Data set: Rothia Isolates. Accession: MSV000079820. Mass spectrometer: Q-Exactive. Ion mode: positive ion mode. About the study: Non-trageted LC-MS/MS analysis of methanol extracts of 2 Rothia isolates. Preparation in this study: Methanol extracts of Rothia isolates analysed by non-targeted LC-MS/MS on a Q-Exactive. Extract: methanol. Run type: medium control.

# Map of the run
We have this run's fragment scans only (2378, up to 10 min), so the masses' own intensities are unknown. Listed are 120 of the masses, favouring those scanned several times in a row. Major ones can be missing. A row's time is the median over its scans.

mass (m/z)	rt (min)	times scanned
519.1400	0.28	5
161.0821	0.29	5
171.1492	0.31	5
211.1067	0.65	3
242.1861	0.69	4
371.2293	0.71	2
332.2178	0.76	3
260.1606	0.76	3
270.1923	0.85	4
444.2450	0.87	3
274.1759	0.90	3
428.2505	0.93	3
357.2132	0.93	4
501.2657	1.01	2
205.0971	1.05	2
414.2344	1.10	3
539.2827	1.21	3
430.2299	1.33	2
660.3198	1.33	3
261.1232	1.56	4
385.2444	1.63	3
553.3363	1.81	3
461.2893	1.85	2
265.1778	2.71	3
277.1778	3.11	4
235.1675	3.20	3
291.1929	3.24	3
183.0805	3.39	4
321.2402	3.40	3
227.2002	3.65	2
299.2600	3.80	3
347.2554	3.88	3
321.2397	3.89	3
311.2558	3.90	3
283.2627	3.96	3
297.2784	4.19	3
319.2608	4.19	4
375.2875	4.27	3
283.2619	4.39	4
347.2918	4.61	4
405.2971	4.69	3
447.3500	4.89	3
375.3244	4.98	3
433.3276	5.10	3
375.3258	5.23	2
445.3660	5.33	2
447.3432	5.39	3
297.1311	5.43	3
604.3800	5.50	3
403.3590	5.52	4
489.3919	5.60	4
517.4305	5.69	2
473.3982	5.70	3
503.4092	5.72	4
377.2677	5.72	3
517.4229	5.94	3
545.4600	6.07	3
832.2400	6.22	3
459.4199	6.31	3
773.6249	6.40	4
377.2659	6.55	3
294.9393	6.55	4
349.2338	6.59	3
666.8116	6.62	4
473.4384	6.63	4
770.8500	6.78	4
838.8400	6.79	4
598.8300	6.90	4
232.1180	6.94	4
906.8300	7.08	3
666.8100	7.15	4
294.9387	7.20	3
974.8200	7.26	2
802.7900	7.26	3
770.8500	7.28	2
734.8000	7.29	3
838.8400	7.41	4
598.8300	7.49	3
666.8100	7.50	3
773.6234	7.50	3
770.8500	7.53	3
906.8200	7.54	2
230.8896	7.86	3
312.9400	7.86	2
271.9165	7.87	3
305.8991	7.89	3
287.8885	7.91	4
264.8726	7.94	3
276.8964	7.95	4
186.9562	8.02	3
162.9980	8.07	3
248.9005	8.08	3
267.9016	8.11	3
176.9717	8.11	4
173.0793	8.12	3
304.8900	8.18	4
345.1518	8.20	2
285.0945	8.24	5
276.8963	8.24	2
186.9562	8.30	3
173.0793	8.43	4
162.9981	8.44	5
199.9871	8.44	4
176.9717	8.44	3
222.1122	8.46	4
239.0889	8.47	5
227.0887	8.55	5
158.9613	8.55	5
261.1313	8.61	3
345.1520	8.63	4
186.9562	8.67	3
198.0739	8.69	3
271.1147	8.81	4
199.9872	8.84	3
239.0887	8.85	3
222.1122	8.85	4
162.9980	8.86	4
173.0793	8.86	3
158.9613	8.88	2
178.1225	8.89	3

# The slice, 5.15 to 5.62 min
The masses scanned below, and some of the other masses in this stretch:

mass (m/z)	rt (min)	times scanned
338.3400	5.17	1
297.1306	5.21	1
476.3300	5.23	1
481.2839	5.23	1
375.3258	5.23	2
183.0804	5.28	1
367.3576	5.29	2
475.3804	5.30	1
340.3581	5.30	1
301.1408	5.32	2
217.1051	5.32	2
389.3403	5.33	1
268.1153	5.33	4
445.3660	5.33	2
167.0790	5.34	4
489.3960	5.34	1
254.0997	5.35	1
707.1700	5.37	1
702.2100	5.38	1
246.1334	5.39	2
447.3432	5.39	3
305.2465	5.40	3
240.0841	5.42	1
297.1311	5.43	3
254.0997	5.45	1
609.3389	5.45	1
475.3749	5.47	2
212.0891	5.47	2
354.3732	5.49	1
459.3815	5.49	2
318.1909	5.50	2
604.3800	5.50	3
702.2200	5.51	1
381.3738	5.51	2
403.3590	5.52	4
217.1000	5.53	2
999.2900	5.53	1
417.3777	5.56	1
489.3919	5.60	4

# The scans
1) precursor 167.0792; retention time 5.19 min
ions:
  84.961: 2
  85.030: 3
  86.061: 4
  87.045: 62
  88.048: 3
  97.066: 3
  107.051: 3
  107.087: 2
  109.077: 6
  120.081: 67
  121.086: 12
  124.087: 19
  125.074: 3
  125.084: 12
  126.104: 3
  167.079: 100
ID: Small ions: 87.045 C4H7O2+.

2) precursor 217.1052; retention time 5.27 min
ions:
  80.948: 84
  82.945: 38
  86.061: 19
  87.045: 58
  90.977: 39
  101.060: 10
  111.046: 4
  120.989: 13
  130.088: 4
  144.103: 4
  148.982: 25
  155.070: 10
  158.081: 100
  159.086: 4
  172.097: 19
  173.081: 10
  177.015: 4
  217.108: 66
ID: Small ions: 172.097 C8H14NO3+, 158.081 C7H12NO3+, 86.061 C4H8NO+.

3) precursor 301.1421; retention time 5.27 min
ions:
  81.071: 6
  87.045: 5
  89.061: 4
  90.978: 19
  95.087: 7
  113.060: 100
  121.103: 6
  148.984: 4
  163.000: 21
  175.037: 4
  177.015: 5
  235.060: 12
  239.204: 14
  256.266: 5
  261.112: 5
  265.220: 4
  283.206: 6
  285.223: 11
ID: Best ion formula, uncertain: C16H22NaO4+. Another ion of the same compound would help confirm this. Confidence 0.65.
Fragment ions:
  177.015: C7H6NaO4+
  175.037: C8H8NaO3+
  163.000: C6H4NaO4+
  113.060: C6H9O2+

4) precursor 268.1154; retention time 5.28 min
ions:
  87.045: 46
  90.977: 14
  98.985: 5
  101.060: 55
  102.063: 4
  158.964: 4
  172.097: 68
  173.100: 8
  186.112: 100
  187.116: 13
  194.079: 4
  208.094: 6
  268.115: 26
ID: Likely formula C11H19NO5 ([M+Na]+, ion C11H19NNaO5+). Confidence 0.85. Class: Carboxylic acids and derivatives. Another ion of the same compound would help confirm this.
Fragment ions:
  268.115: C11H19NNaO5+ (precursor)
  208.094: C9H15NNaO3+ loss of C2H4O2
  186.112: C9H16NO3+ loss of C2H3NaO2
  172.097: C8H14NO3+ loss of C3H5NaO2
  101.060: C5H9O2+
  87.045: C4H7O2+

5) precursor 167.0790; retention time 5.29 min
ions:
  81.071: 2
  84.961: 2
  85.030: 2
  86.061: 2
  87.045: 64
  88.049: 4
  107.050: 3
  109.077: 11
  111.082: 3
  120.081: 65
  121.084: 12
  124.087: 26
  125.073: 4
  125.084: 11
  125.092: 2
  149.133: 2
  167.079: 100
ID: Small ions: 87.045 C4H7O2+.

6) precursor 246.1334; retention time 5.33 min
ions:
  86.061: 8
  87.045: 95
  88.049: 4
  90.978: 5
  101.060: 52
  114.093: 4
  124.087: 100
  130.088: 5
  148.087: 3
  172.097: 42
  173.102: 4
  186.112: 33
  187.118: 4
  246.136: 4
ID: Neutral losses: C2H4O2 to 186.112. Small ions: 172.097 C8H14NO3+, 124.087 C6H10N3+, 101.060 C5H9O2+, 87.045 C4H7O2+.

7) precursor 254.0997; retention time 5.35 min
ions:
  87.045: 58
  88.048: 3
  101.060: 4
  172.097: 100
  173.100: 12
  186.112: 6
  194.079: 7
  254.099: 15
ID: Tentatively 2-[acetyl(2-acetyloxyethyl)amino]ethyl acetate, CC(=O)OCCN(CCOC(C)=O)C(C)=O (C10H17NO5, [M+Na]+). Confidence 0.65. Class: Carboxylic acids and derivatives.
Fragment ions:
  254.099: C10H17NNaO5+ (precursor)
  194.079: C8H13NNaO3+ loss of C2H4O2
  186.112: C9H16NO3+ loss of CHNaO2
  172.097: C8H14NO3+ loss of C2H3NaO2
  87.045: C4H7O2+
Possible structures for C10H17NO5 [M+Na]+ (probability):
  2-[acetyl(2-acetyloxyethyl)amino]ethyl acetate, CC(=O)OCCN(CCOC(C)=O)C(C)=O, p=0.65
  not listed, p=0.35

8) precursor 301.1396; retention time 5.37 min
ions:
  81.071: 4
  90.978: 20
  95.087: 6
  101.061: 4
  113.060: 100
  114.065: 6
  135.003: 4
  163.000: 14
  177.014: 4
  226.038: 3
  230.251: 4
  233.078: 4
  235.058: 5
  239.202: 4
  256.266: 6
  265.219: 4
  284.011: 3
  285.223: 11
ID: Formula candidates: C13H21N2O6+, score 0.08. Small ions: 113.060 C6H9O2+.

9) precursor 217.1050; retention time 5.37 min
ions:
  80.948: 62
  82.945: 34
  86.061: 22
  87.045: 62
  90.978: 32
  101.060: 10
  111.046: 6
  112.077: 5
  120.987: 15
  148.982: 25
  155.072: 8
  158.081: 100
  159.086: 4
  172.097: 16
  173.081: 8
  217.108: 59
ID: Small ions: 173.081 C8H13O4+, 172.097 C8H14NO3+, 158.081 C7H12NO3+, 86.061 C4H8NO+.

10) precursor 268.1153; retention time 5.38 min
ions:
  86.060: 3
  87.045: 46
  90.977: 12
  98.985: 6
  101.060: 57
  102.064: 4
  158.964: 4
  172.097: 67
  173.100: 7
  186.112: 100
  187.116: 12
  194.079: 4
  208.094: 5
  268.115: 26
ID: Likely formula C11H19NO5 ([M+Na]+, ion C11H19NNaO5+). Confidence 0.85. Class: Carboxylic acids and derivatives. Another ion of the same compound would help confirm this.
Fragment ions:
  268.115: C11H19NNaO5+ (precursor)
  208.094: C9H15NNaO3+ loss of C2H4O2
  194.079: C8H13NNaO3+ loss of C3H6O2
  186.112: C9H16NO3+ loss of C2H3NaO2
  172.097: C8H14NO3+ loss of C3H5NaO2
  101.060: C5H9O2+
  87.045: C4H7O2+

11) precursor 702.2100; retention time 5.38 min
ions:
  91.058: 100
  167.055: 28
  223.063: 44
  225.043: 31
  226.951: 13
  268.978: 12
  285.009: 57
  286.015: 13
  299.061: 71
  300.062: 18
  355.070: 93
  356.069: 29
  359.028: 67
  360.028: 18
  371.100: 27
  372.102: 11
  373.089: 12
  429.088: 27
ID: Likely siloxane background ion. Confidence 0.95.

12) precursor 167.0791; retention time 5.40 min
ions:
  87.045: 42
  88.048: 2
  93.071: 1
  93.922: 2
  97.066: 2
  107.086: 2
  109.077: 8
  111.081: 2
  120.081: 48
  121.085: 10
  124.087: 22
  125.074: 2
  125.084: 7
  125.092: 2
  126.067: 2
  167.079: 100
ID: Small ions: 87.045 C4H7O2+.

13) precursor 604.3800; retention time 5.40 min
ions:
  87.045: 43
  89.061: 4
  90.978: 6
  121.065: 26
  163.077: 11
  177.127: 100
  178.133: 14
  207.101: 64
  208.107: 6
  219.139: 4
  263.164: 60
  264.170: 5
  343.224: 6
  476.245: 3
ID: Formula candidates: C32H55NNaO8+, score 0.21. Small ions: 121.065 C8H9O+, 87.045 C4H7O2+.

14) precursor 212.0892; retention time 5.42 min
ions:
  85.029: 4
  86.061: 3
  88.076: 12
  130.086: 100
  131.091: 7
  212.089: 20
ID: Likely formula C8H15NO4 ([M+Na]+, ion C8H15NNaO4+). Confidence 0.80. Class: Carboxylic acids and derivatives. Another ion of the same compound would help confirm this.
Fragment ions:
  212.089: C8H15NNaO4+ (precursor)
  130.086: C6H12NO2+ loss of C2H3NaO2
  88.076: C4H10NO+
  85.029: C4H5O2+

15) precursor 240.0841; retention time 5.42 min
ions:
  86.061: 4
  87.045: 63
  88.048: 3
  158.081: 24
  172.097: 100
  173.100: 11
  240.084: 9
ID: Formula candidates: C9H15NNaO5+, score 0.31. Small ions: 172.097 C8H14NO3+, 158.081 C7H12NO3+, 87.045 C4H7O2+.

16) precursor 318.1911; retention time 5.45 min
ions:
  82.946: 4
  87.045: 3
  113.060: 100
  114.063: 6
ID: Likely formula C15H24O6 ([M+NH4]+, ion C15H28NO6+). Confidence 0.96.
Fragment ions:
  113.060: C6H9O2+
Possible structures for C15H24O6 [M+NH4]+ (probability):
  2-[2-(2-prop-2-enoyloxypropoxy)propoxy]propyl prop-2-enoate, C=CC(=O)OCC(C)OCC(C)OCC(C)OC(=O)C=C, p=0.25
  C=CC(=O)OCC(C)OCC(C)OC(C)COC(=O)C=C, p=0.13
  C=CC(=O)OC(C)COCC(C)OCC(C)OC(=O)C=C, p=0.08
  C=CC(=O)OCC(C)OC(C)COCC(C)OC(=O)C=C, p=0.03
  3-[3-(3-prop-2-enoyloxypropoxy)propoxy]propyl prop-2-enoate, C=CC(=O)OCCCOCCCOCCCOC(=O)C=C, p=0.03
  not listed, p=0.48

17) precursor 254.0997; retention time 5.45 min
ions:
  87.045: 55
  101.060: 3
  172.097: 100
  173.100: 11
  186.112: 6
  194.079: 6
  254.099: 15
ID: Tentatively 2-[acetyl(2-acetyloxyethyl)amino]ethyl acetate, CC(=O)OCCN(CCOC(C)=O)C(C)=O (C10H17NO5, [M+Na]+). Confidence 0.65. Class: Carboxylic acids and derivatives.
Fragment ions:
  254.099: C10H17NNaO5+ (precursor)
  194.079: C8H13NNaO3+ loss of C2H4O2
  186.112: C9H16NO3+ loss of CHNaO2
  172.097: C8H14NO3+ loss of C2H3NaO2
  87.045: C4H7O2+
Possible structures for C10H17NO5 [M+Na]+ (probability):
  2-[acetyl(2-acetyloxyethyl)amino]ethyl acetate, CC(=O)OCCN(CCOC(C)=O)C(C)=O, p=0.65
  not listed, p=0.35

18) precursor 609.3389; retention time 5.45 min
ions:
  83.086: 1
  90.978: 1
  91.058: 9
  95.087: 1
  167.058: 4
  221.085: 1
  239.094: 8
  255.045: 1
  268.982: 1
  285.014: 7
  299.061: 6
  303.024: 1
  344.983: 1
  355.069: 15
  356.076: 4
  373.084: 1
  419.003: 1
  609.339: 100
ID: Likely siloxane background ion. Confidence 0.95.

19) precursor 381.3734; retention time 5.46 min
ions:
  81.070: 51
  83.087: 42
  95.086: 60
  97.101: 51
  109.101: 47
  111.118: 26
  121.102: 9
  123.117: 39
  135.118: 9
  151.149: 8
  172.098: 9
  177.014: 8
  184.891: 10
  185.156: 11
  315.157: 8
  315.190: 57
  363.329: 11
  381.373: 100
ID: Best ion formula, uncertain: C25H49O2+. Confidence 0.64.
Fragment ions:
  381.373: C25H49O2+ (precursor)
  123.117: C9H15+
  109.101: C8H13+
  97.101: C7H13+
  95.086: C7H11+
  81.070: C6H9+
Possible structures for C25H48O2 [M+H]+ (probability):
  pentacosane-2,4-dione, CCCCCCCCCCCCCCCCCCCCCC(=O)CC(C)=O, p=0.16
  CCCCCCCCCCCCCCCCCCC(=O)CC(=O)CCCC (in silico), p=0.05
  not listed, p=0.79

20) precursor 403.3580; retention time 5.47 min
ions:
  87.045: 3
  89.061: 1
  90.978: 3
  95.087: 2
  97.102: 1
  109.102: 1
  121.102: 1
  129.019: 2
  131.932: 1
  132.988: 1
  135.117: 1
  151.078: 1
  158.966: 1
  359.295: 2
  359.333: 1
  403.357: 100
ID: Best ion formula, uncertain: C27H47O2+. A better scan would help confirm this.

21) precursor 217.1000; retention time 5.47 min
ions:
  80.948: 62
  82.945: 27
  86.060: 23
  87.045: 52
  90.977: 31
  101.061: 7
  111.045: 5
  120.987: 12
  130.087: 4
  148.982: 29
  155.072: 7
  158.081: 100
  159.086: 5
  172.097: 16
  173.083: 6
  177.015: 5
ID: Small ions: 87.045 C4H7O2+, 86.060 C4H8NO+.

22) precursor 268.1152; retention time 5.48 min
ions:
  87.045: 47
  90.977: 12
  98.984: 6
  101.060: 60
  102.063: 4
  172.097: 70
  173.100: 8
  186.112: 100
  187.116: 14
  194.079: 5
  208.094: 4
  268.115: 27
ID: Likely formula C11H19NO5 ([M+Na]+, ion C11H19NNaO5+). Confidence 0.85. Class: Carboxylic acids and derivatives. Another ion of the same compound would help confirm this.
Fragment ions:
  268.115: C11H19NNaO5+ (precursor)
  208.094: C9H15NNaO3+ loss of C2H4O2
  194.079: C8H13NNaO3+ loss of C3H6O2
  186.112: C9H16NO3+ loss of C2H3NaO2
  172.097: C8H14NO3+ loss of C3H5NaO2
  101.060: C5H9O2+
  87.045: C4H7O2+

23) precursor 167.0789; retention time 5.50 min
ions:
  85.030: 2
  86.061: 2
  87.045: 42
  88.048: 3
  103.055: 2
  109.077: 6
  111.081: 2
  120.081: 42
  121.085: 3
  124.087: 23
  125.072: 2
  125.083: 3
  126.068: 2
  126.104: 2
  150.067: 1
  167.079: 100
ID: Small ions: 87.045 C4H7O2+.

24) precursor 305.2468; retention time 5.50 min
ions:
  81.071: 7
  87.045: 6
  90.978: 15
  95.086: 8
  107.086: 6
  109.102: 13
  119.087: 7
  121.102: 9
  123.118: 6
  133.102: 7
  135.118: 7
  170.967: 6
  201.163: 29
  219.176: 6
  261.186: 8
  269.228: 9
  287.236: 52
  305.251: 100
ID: Formula candidates: C20H33O2+, score 0.74. Top candidate: [M+H]+ of C20H32O2. Under C20H33O2+: assigned product ions: 287.236 C20H31O+, 261.186 C17H25O2+, 201.163 C15H21+, 133.102 C10H13+, 109.102 C8H13+, 107.086 C8H11+, 95.086 C7H11+, 87.045 C4H7O2+. Neutral losses: H2O to 287.236.

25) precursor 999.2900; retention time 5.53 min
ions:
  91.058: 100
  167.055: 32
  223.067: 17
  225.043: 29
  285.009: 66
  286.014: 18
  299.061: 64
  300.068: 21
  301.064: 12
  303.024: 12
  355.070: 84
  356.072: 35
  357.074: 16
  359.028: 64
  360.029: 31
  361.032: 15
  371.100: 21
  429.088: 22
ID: Likely siloxane background ion. Confidence 0.95.

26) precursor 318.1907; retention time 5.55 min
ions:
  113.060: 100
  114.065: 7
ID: Likely formula C15H24O6 ([M+NH4]+, ion C15H28NO6+). Confidence 0.96.
Fragment ions:
  113.060: C6H9O2+
Possible structures for C15H24O6 [M+NH4]+ (probability):
  2-[2-(2-prop-2-enoyloxypropoxy)propoxy]propyl prop-2-enoate, C=CC(=O)OCC(C)OCC(C)OCC(C)OC(=O)C=C, p=0.26
  C=CC(=O)OCC(C)OCC(C)OC(C)COC(=O)C=C, p=0.13
  C=CC(=O)OC(C)COCC(C)OCC(C)OC(=O)C=C, p=0.08
  C=CC(=O)OCC(C)OC(C)COCC(C)OC(=O)C=C, p=0.03
  3-[3-(3-prop-2-enoyloxypropoxy)propoxy]propyl prop-2-enoate, C=CC(=O)OCCCOCCCOCCCOC(=O)C=C, p=0.03
  not listed, p=0.47

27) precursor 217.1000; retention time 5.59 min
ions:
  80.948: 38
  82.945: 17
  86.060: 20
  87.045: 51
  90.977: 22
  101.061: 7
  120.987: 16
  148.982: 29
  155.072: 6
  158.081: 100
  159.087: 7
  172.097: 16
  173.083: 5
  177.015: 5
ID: Small ions: 87.045 C4H7O2+, 86.060 C4H8NO+.

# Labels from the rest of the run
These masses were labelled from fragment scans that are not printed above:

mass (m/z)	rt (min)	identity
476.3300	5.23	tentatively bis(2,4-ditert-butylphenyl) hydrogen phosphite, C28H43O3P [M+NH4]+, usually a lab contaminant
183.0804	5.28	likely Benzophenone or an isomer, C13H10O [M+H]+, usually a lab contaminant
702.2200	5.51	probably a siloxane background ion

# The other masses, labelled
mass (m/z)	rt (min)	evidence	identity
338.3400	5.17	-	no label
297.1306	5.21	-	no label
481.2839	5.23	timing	probably [M+Na]+ of the molecule that gives 476.3300 (C28H43O3P), usually a lab contaminant
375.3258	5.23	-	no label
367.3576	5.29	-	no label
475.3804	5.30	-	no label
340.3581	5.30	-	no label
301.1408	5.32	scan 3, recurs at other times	tentatively C16H22NaO4+ (perhaps background, or a peak's tail)
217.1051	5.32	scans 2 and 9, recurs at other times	no label (perhaps background, or a peak's tail)
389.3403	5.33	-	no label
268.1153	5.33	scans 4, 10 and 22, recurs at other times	probably C11H19NO5 [M+Na]+ (perhaps background, or a peak's tail)
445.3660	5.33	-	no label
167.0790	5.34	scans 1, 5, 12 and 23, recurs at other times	no label (perhaps background, or a peak's tail)
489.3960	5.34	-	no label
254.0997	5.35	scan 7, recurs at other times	tentatively 2-[acetyl(2-acetyloxyethyl)amino]ethyl acetate, C10H17NO5 [M+Na]+, usually a lab contaminant (perhaps background, or a peak's tail)
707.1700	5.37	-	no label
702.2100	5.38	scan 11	probably a siloxane background ion
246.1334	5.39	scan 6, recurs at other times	no label (perhaps background, or a peak's tail)
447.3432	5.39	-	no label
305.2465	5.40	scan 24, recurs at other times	no label (perhaps background, or a peak's tail)
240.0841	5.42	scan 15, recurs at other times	no label (perhaps background, or a peak's tail)
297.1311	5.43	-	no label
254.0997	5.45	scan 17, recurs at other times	tentatively 2-[acetyl(2-acetyloxyethyl)amino]ethyl acetate, C10H17NO5 [M+Na]+, usually a lab contaminant (perhaps background, or a peak's tail)
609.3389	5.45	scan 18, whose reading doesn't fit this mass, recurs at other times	no label (perhaps background, or a peak's tail)
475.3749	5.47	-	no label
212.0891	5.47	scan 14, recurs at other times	probably C8H15NO4 [M+Na]+ (perhaps background, or a peak's tail)
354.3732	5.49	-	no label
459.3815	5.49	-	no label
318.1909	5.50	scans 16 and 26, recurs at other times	probably C15H24O6 [M+NH4]+ (perhaps background, or a peak's tail)
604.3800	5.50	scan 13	no label
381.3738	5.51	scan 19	tentatively C25H49O2+
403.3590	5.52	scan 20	tentatively C27H47O2+
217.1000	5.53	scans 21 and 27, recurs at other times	no label (perhaps background, or a peak's tail)
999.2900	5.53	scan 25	probably a siloxane background ion
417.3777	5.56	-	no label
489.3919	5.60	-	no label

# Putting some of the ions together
- At 5.23 min, 2 masses probably come from one molecule, tentatively bis(2,4-ditert-butylphenyl) hydrogen phosphite (C28H43O3P), usually a lab contaminant: 476.3300 [M+NH4]+ and 481.2839 [M+Na]+.